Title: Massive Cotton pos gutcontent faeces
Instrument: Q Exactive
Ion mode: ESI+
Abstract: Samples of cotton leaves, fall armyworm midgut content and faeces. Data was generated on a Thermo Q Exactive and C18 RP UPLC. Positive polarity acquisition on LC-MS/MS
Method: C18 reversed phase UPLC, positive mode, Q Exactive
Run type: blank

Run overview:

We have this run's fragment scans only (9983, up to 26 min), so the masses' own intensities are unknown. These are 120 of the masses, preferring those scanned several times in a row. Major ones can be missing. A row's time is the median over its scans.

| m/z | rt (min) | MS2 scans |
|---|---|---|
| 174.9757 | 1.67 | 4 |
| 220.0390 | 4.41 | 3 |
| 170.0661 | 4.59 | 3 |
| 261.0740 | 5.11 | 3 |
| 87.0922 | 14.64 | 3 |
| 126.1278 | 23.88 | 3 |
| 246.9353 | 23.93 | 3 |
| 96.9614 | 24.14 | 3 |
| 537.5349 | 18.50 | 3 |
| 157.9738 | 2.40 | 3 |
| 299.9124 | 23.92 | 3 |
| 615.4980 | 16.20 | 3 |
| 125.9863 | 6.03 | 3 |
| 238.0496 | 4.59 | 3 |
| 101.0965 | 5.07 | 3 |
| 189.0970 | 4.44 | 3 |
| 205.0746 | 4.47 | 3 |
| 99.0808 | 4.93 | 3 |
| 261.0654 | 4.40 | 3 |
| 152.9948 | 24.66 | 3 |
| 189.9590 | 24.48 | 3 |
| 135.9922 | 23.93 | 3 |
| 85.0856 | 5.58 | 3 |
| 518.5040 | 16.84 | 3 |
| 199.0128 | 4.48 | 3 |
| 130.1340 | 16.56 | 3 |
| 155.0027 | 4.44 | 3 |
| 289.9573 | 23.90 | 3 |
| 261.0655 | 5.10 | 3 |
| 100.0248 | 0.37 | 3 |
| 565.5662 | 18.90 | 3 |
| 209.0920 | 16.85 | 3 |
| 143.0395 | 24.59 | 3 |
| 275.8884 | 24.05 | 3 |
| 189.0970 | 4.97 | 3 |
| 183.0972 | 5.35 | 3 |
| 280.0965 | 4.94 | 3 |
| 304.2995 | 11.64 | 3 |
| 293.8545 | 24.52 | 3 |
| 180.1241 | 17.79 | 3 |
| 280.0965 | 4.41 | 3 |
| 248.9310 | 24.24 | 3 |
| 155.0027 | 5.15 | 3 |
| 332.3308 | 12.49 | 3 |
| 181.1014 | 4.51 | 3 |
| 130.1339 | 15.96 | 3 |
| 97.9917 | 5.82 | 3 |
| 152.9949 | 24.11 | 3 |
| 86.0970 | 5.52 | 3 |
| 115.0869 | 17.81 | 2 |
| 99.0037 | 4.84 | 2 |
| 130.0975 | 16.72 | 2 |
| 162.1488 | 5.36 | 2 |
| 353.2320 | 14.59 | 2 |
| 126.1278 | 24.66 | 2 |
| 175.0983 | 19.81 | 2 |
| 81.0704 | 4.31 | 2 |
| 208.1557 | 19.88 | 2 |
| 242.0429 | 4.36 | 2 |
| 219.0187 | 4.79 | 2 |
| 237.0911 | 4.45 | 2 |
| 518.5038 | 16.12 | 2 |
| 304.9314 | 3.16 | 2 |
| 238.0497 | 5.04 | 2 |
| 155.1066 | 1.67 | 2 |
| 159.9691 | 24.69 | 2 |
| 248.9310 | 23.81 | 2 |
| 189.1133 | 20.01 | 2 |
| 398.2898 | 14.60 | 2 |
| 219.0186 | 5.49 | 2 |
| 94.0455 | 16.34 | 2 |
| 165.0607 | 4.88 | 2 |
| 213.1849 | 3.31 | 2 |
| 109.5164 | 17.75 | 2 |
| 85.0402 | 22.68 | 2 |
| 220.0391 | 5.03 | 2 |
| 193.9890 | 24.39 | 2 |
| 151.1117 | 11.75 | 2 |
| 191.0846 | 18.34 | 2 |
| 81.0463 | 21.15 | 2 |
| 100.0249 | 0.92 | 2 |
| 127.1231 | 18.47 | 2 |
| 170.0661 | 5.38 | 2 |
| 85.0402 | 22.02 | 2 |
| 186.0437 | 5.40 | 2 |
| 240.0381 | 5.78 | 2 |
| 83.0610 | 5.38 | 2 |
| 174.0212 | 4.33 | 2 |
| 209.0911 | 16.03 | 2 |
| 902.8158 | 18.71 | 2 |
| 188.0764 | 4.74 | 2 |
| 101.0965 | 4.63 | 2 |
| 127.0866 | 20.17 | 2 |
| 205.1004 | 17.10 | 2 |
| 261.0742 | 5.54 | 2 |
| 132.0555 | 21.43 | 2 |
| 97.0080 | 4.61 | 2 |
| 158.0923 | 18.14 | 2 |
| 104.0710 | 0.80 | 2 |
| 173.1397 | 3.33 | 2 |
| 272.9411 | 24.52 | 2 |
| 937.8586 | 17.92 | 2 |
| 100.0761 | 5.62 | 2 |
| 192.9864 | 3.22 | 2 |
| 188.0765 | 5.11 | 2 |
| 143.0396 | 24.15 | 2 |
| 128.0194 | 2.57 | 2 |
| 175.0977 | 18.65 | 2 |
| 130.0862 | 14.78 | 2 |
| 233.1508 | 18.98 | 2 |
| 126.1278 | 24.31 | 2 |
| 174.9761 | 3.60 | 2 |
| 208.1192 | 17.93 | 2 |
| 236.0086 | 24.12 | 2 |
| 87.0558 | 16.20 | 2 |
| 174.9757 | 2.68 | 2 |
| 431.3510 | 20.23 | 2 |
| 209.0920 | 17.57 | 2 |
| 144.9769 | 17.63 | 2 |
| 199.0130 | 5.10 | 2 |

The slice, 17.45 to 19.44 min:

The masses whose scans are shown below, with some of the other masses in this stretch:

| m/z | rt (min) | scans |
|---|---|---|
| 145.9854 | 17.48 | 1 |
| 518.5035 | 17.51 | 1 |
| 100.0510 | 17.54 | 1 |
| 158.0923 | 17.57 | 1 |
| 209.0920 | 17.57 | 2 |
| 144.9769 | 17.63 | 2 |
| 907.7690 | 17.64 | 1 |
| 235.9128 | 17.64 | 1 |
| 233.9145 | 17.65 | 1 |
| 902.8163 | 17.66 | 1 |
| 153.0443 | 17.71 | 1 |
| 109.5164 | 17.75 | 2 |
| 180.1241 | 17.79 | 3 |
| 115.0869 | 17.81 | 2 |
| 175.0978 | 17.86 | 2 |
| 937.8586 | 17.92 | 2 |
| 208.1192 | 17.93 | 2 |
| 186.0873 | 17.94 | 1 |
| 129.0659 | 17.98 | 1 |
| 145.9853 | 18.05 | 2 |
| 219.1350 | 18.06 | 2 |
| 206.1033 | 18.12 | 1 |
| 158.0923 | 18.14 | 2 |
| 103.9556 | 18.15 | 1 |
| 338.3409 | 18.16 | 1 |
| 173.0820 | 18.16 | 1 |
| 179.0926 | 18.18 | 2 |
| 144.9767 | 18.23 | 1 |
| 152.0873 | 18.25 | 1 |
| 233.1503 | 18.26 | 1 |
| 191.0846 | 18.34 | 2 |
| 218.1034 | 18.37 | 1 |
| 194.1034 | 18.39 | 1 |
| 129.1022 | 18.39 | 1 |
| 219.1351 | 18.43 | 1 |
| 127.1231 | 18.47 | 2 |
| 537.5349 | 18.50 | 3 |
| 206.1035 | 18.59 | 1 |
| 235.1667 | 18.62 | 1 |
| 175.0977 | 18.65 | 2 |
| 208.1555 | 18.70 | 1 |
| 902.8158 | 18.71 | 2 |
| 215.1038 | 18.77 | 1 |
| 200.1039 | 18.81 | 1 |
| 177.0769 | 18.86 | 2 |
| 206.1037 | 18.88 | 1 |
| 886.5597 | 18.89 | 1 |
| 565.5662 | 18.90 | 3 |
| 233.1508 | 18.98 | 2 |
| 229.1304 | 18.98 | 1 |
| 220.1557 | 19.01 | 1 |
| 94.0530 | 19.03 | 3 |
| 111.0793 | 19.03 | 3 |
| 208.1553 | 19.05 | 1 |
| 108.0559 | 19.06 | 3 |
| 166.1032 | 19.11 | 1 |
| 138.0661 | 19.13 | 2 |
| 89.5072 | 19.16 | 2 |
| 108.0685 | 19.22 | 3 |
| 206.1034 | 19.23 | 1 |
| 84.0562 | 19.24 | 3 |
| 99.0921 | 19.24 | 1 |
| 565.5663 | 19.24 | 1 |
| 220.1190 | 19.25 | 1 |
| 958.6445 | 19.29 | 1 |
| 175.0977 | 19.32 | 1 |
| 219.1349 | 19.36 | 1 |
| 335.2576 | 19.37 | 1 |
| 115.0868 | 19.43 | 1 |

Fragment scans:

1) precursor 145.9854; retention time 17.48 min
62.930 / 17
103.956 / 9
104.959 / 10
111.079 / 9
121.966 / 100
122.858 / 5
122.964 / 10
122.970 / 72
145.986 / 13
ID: Reads as inorganic or metal-containing ion.

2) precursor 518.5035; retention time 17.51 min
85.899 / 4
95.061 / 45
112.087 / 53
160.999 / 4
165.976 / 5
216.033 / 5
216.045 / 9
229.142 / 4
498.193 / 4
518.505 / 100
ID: Composition C33H64N3O+; not identified further. This scan alone may not settle the call.
Assigned peaks: 518.505 = C33H64N3O+ precursor; 112.087 = C5H10N3+; 95.061 = C5H7N2+

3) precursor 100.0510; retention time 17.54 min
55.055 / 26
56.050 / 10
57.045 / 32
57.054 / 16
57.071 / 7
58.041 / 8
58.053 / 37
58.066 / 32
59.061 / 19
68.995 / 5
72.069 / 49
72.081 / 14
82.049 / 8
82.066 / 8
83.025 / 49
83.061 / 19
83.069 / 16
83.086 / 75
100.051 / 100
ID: Neutral losses: NH3 to 83.025, C2H2O to 58.041, HNCO to 57.045. Low-mass fragments fit 83.025 C3H3N2O+, 57.045 C2H5N2+, 56.050 C3H6N+, 55.055 C4H7+.

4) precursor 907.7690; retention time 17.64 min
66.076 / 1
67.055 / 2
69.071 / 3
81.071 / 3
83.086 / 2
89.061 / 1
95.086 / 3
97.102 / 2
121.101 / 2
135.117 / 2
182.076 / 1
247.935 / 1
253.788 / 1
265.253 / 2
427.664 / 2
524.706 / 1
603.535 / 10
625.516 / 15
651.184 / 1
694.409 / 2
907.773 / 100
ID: Composition C57H104NaO6+; not identified further. Likely class: Glycerolipids.
Assigned peaks: 907.773 = C57H104NaO6+ precursor; 265.253 = C18H33O+; 135.117 = C10H15+; 121.101 = C9H13+; 97.102 = C7H13+; 95.086 = C7H11+; 83.086 = C6H11+; 81.071 = C6H9+; 69.071 = C5H9+; 67.055 = C5H7+

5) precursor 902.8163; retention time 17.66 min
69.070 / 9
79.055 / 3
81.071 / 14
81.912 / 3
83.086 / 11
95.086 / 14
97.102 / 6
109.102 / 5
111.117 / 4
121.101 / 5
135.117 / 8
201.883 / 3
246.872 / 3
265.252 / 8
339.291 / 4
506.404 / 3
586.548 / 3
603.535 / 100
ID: Lipid: TG 54:3 (C57H104O6, [M+NH4]+). Only the total of carbons and double bonds is known.
Assigned peaks: 603.535 = C39H71O4+; 135.117 = C10H15+; 121.101 = C9H13+; 109.102 = C8H13+; 97.102 = C7H13+; 95.086 = C7H11+; 83.086 = C6H11+; 81.071 = C6H9+; 69.070 = C5H9+

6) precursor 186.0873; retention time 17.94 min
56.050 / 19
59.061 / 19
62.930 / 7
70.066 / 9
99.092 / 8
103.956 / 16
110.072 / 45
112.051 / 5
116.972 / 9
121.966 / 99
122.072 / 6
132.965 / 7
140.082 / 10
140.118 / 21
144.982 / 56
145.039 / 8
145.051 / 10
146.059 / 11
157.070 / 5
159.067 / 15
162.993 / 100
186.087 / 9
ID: Ion formula probably C7H12N3O3+. Much of the strong signal is not assigned to this ion.

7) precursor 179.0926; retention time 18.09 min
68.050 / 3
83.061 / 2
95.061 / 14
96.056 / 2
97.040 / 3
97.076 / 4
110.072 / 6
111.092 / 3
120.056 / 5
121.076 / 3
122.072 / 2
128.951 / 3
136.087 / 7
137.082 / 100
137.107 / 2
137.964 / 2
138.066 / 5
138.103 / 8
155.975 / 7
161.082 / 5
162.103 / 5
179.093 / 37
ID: Ion C8H11N4O+, likely [M+H]+ of C8H10N4O; structure open.
Assigned peaks: 179.093 = C8H11N4O+ precursor; 161.082 = C8H9N4+; 138.066 = C6H8N3O+; 137.082 = C6H9N4+; 136.087 = C7H10N3+; 120.056 = C6H6N3+; 110.072 = C5H8N3+; 97.076 = C5H9N2+; 95.061 = C5H7N2+
Candidates for C8H10N4O [M+H]+, with the chance of each: CC(=O)Nc1c(C#N)c(C)nn1C (in silico): 0.11; not listed: 0.89

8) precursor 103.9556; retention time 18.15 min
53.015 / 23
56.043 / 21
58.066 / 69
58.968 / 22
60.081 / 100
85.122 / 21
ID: No confident match or formula.

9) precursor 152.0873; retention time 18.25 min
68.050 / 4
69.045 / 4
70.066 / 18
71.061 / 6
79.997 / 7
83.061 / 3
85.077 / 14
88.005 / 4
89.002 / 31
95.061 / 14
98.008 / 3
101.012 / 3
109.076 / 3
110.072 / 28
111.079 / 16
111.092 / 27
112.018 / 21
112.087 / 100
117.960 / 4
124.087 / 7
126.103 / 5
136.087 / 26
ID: No confident match or formula.

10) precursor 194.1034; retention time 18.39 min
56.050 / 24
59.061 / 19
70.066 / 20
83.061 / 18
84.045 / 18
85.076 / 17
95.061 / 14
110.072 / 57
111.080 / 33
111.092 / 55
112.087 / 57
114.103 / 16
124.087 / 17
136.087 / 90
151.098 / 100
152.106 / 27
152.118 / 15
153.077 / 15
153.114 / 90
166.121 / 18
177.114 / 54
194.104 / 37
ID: Ion formula probably C8H12N5O+.
Assigned peaks: 194.104 = C8H12N5O+ precursor; 153.077 = C6H9N4O+; 152.106 = C7H12N4+•; 151.098 = C7H11N4+; 136.087 = C7H10N3+; 124.087 = C6H10N3+; 112.087 = C5H10N3+; 111.092 = C6H11N2+; 110.072 = C5H8N3+; 95.061 = C5H7N2+; 85.076 = C4H9N2+; 84.045 = C4H6NO+; 83.061 = C4H7N2+; 70.066 = C4H8N+; 59.061 = C2H7N2+; 56.050 = C3H6N+

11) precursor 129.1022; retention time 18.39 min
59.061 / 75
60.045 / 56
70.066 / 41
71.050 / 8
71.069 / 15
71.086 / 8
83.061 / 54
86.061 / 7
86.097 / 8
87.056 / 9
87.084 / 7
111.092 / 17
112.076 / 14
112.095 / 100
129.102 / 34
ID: Ion C6H13N2O+, likely [M+H]+ of C6H12N2O; structure open.
Assigned peaks: 129.102 = C6H13N2O+ precursor; 112.076 = C6H10NO+; 111.092 = C6H11N2+; 87.056 = C3H7N2O+; 86.097 = C5H12N+; 86.061 = C4H8NO+; 83.061 = C4H7N2+; 71.086 = C5H11+; 71.050 = C4H7O+; 70.066 = C4H8N+; 60.045 = C2H6NO+; 59.061 = C2H7N2+

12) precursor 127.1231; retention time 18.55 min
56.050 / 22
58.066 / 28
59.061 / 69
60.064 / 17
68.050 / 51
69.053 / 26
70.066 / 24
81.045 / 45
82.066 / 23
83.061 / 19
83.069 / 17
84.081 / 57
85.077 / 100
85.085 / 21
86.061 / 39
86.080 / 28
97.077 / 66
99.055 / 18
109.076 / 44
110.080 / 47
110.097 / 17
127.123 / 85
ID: Ion C7H15N2+, likely [M+H]+ of C7H14N2; structure open.
Assigned peaks: 127.123 = C7H15N2+ precursor; 110.097 = C7H12N+; 97.077 = C5H9N2+; 85.077 = C4H9N2+; 84.081 = C5H10N+; 83.061 = C4H7N2+; 82.066 = C5H8N+; 70.066 = C4H8N+; 68.050 = C4H6N+; 59.061 = C2H7N2+; 58.066 = C3H8N+; 56.050 = C3H6N+
Candidates for C7H14N2 [M+H]+, with the chance of each: N,N'-Diisopropylcarbodiimide, CC(C)N=C=NC(C)C: 0.09; N'-but-3-ynylpropane-1,3-diamine, C#CCCNCCCN: 0.04; not listed: 0.87

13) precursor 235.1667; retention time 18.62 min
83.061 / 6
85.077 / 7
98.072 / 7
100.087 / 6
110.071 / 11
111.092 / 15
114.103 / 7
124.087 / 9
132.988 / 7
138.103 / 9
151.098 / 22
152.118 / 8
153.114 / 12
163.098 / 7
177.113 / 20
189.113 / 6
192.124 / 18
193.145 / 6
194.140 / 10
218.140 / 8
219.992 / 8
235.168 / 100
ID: Ion formula probably C11H19N6+.
Assigned peaks: 235.168 = C11H19N6+ precursor; 194.140 = C9H16N5+; 193.145 = C10H17N4+; 192.124 = C9H14N5+; 163.098 = C8H11N4+; 153.114 = C7H13N4+; 152.118 = C8H14N3+; 151.098 = C7H11N4+; 138.103 = C7H12N3+; 124.087 = C6H10N3+; 114.103 = C5H12N3+; 111.092 = C6H11N2+; 110.071 = C5H8N3+; 100.087 = C4H10N3+; 98.072 = C4H8N3+; 85.077 = C4H9N2+; 83.061 = C4H7N2+

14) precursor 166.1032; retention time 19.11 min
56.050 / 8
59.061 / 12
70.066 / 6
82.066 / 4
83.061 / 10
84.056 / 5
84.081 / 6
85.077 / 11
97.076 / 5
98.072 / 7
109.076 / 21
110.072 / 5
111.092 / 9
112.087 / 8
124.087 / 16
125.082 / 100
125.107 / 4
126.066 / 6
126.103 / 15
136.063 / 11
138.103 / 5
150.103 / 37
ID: Low-mass fragments fit 59.061 C2H7N2+.

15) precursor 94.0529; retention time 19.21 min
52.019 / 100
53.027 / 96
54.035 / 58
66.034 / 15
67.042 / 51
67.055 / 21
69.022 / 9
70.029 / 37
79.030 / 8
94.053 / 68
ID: Neutral losses: HCN to 67.042. Low-mass fragments fit 79.030 C4H3N2+, 66.034 C4H4N+, 54.035 C3H4N+, 52.019 C3H2N+.

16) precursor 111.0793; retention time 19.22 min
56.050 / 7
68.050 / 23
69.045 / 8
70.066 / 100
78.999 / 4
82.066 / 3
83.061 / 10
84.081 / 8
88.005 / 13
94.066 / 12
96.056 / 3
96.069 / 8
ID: Low-mass fragments fit 83.061 C4H7N2+, 70.066 C4H8N+, 69.045 C3H5N2+, 68.050 C4H6N+, 56.050 C3H6N+. Commonly read as 70.066 (proline immonium), though other structures fit.

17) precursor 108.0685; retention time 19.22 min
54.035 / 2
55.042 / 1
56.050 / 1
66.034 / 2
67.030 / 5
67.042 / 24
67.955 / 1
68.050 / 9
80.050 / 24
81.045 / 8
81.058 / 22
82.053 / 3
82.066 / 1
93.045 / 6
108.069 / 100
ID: Neutral losses: HCN to 81.058. Low-mass fragments fit 93.045 C5H5N2+, 81.045 C4H5N2+, 80.050 C5H6N+, 68.050 C4H6N+, 67.030 C3H3N2+, 66.034 C4H4N+, 54.035 C3H4N+.

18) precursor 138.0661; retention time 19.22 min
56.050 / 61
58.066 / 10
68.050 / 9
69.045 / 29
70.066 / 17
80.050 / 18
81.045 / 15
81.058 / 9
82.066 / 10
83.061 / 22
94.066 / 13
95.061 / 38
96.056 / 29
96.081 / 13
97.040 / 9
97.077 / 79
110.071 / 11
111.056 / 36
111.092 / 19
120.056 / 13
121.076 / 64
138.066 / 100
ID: Composition C6H8N3O+; not identified further.
Assigned peaks: 138.066 = C6H8N3O+ precursor; 120.056 = C6H6N3+; 111.056 = C5H7N2O+; 110.071 = C5H8N3+; 97.040 = C4H5N2O+; 96.056 = C4H6N3+; 95.061 = C5H7N2+; 83.061 = C4H7N2+; 82.066 = C5H8N+; 81.045 = C4H5N2+; 80.050 = C5H6N+; 70.066 = C4H8N+; 69.045 = C3H5N2+; 68.050 = C4H6N+; 56.050 = C3H6N+

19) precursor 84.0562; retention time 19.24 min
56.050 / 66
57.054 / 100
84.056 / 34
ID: Ion C3H6N3+, likely [M+H]+ of C3H5N3; structure open.

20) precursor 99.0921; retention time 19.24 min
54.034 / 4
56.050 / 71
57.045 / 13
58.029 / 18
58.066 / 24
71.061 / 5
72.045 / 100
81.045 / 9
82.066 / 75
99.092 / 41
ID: Composition C5H11N2+; not identified further.
Assigned peaks: 99.092 = C5H11N2+ precursor; 82.066 = C5H8N+; 71.061 = C3H7N2+; 58.066 = C3H8N+; 57.045 = C2H5N2+; 56.050 = C3H6N+

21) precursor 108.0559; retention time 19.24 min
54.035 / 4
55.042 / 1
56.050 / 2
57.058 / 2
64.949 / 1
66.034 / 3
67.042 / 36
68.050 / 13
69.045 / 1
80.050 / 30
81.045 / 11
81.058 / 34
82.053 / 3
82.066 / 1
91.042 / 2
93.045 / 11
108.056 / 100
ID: Ion C5H6N3+, likely [M+H]+ of C5H5N3; structure open.

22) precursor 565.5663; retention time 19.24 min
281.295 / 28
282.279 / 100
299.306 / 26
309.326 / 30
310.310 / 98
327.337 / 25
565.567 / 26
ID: Likely N-[2-(hexadecanoylamino)ethyl]octadecanamide, CCCCCCCCCCCCCCCCCC(=O)NCCNC(=O)CCCCCCCCCCCCCCC or a close isomer (C36H72N2O2, [M+H]+). Likely class: Fatty Acyls.
Assigned peaks: 565.567 = C36H73N2O2+ precursor; 327.337 = C20H43N2O+; 310.310 = C20H40NO+; 309.326 = C20H41N2+; 299.306 = C18H39N2O+; 282.279 = C18H36NO+; 281.295 = C18H37N2+

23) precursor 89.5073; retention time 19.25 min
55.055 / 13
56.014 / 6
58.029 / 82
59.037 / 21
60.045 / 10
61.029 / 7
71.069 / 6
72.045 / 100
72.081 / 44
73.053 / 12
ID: Unassigned.

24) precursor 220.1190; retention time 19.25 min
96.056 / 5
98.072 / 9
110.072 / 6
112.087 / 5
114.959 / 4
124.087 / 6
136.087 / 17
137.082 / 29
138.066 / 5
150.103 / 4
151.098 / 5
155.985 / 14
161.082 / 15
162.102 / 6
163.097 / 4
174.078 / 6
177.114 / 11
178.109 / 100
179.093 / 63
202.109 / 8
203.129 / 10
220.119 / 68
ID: Ion formula probably C10H14N5O+.
Assigned peaks: 220.119 = C10H14N5O+ precursor; 202.109 = C10H12N5+; 179.093 = C8H11N4O+; 178.109 = C8H12N5+; 174.078 = C8H8N5+; 161.082 = C8H9N4+; 151.098 = C7H11N4+; 150.103 = C8H12N3+; 138.066 = C6H8N3O+; 137.082 = C6H9N4+; 136.087 = C7H10N3+; 124.087 = C6H10N3+; 112.087 = C5H10N3+; 110.072 = C5H8N3+; 98.072 = C4H8N3+; 96.056 = C4H6N3+

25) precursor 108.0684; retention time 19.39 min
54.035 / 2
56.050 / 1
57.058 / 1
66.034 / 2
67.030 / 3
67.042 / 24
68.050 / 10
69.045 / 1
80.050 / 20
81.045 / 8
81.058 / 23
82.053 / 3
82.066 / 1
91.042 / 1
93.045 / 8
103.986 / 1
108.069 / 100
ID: Neutral losses: HCN to 81.058. Low-mass fragments fit 93.045 C5H5N2+, 81.045 C4H5N2+, 80.050 C5H6N+, 68.050 C4H6N+, 67.030 C3H3N2+, 66.034 C4H4N+, 56.050 C3H6N+, 54.035 C3H4N+.

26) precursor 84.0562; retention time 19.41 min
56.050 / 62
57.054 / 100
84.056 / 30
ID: Ion C3H6N3+, likely [M+H]+ of C3H5N3; structure open.

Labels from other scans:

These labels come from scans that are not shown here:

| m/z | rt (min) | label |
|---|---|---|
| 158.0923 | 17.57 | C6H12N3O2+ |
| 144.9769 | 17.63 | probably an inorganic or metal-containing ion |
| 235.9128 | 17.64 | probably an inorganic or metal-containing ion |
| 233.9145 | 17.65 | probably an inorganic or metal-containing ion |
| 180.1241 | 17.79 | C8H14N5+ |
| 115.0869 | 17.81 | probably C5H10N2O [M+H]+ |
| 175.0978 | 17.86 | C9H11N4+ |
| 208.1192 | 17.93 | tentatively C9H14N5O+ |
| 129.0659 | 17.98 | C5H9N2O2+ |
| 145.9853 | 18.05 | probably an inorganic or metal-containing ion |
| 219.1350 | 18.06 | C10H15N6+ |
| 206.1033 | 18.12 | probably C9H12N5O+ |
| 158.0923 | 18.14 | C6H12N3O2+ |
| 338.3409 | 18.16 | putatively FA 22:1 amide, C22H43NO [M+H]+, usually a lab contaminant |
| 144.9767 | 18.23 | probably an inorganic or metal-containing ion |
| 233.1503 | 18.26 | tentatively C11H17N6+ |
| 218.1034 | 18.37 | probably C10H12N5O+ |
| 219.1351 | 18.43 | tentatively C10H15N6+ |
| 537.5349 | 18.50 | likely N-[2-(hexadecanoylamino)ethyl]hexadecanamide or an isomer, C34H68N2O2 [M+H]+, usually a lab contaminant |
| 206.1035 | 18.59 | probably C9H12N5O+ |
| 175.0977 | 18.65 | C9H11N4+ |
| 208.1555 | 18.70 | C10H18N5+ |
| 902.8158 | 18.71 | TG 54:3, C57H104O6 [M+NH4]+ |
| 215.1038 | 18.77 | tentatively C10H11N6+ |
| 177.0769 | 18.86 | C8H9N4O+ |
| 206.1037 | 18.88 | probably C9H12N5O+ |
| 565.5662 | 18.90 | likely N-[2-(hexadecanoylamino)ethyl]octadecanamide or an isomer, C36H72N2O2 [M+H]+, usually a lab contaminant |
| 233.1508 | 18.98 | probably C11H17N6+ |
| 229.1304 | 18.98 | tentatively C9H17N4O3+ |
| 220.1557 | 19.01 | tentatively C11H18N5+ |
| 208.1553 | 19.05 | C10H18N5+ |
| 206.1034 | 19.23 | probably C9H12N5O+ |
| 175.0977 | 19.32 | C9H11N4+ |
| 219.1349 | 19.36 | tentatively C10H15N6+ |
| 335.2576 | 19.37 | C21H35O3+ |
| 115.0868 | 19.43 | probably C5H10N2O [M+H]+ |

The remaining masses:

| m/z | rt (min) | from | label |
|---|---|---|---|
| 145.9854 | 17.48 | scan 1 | probably an inorganic or metal-containing ion |
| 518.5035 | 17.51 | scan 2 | probably C33H64N3O+ |
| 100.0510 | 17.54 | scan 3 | unknown |
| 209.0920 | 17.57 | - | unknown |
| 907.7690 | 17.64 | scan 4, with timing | probably [M+Na]+ of the molecule that gives 902.8163 (TG 54:3) |
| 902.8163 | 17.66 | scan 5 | TG 54:3, C57H104O6 [M+NH4]+ |
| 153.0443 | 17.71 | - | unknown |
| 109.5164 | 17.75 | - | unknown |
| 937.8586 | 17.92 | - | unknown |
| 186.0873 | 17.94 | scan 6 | tentatively C7H12N3O3+ (the spectrum may be mixed) |
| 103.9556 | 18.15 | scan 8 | unknown |
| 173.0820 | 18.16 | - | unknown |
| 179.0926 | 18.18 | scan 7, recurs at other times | probably C8H10N4O [M+H]+ (perhaps background, or a peak's tail) |
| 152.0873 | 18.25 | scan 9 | unknown |
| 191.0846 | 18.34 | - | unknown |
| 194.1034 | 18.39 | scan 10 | tentatively C8H12N5O+ |
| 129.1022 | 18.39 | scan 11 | probably C6H12N2O [M+H]+ |
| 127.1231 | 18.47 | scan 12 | probably C7H14N2 [M+H]+ |
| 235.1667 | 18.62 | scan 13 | tentatively C11H19N6+ |
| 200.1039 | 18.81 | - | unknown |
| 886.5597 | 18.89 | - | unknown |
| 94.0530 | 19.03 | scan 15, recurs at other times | unknown (perhaps background, or a peak's tail) |
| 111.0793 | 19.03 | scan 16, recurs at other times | unknown (perhaps background, or a peak's tail) |
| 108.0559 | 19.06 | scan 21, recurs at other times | probably C5H5N3 [M+H]+ (perhaps background, or a peak's tail) |
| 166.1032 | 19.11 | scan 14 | unknown |
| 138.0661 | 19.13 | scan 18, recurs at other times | C6H8N3O+ (perhaps background, or a peak's tail) |
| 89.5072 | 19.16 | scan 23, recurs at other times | unknown (perhaps background, or a peak's tail) |
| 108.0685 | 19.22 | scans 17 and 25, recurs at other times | unknown (perhaps background, or a peak's tail) |
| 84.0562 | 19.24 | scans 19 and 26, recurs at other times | probably C3H5N3 [M+H]+ (perhaps background, or a peak's tail) |
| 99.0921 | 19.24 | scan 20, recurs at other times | C5H11N2+ (perhaps background, or a peak's tail) |
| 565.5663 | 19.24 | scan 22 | likely N-[2-(hexadecanoylamino)ethyl]octadecanamide or an isomer, C36H72N2O2 [M+H]+, usually a lab contaminant |
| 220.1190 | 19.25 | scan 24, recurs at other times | tentatively C10H14N5O+ (perhaps background, or a peak's tail) |
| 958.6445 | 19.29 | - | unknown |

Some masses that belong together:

- At 17.66 min, 2 masses probably come from one molecule, TG 54:3 (C57H104O6): 902.8163 [M+NH4]+ and 907.7690 [M+Na]+.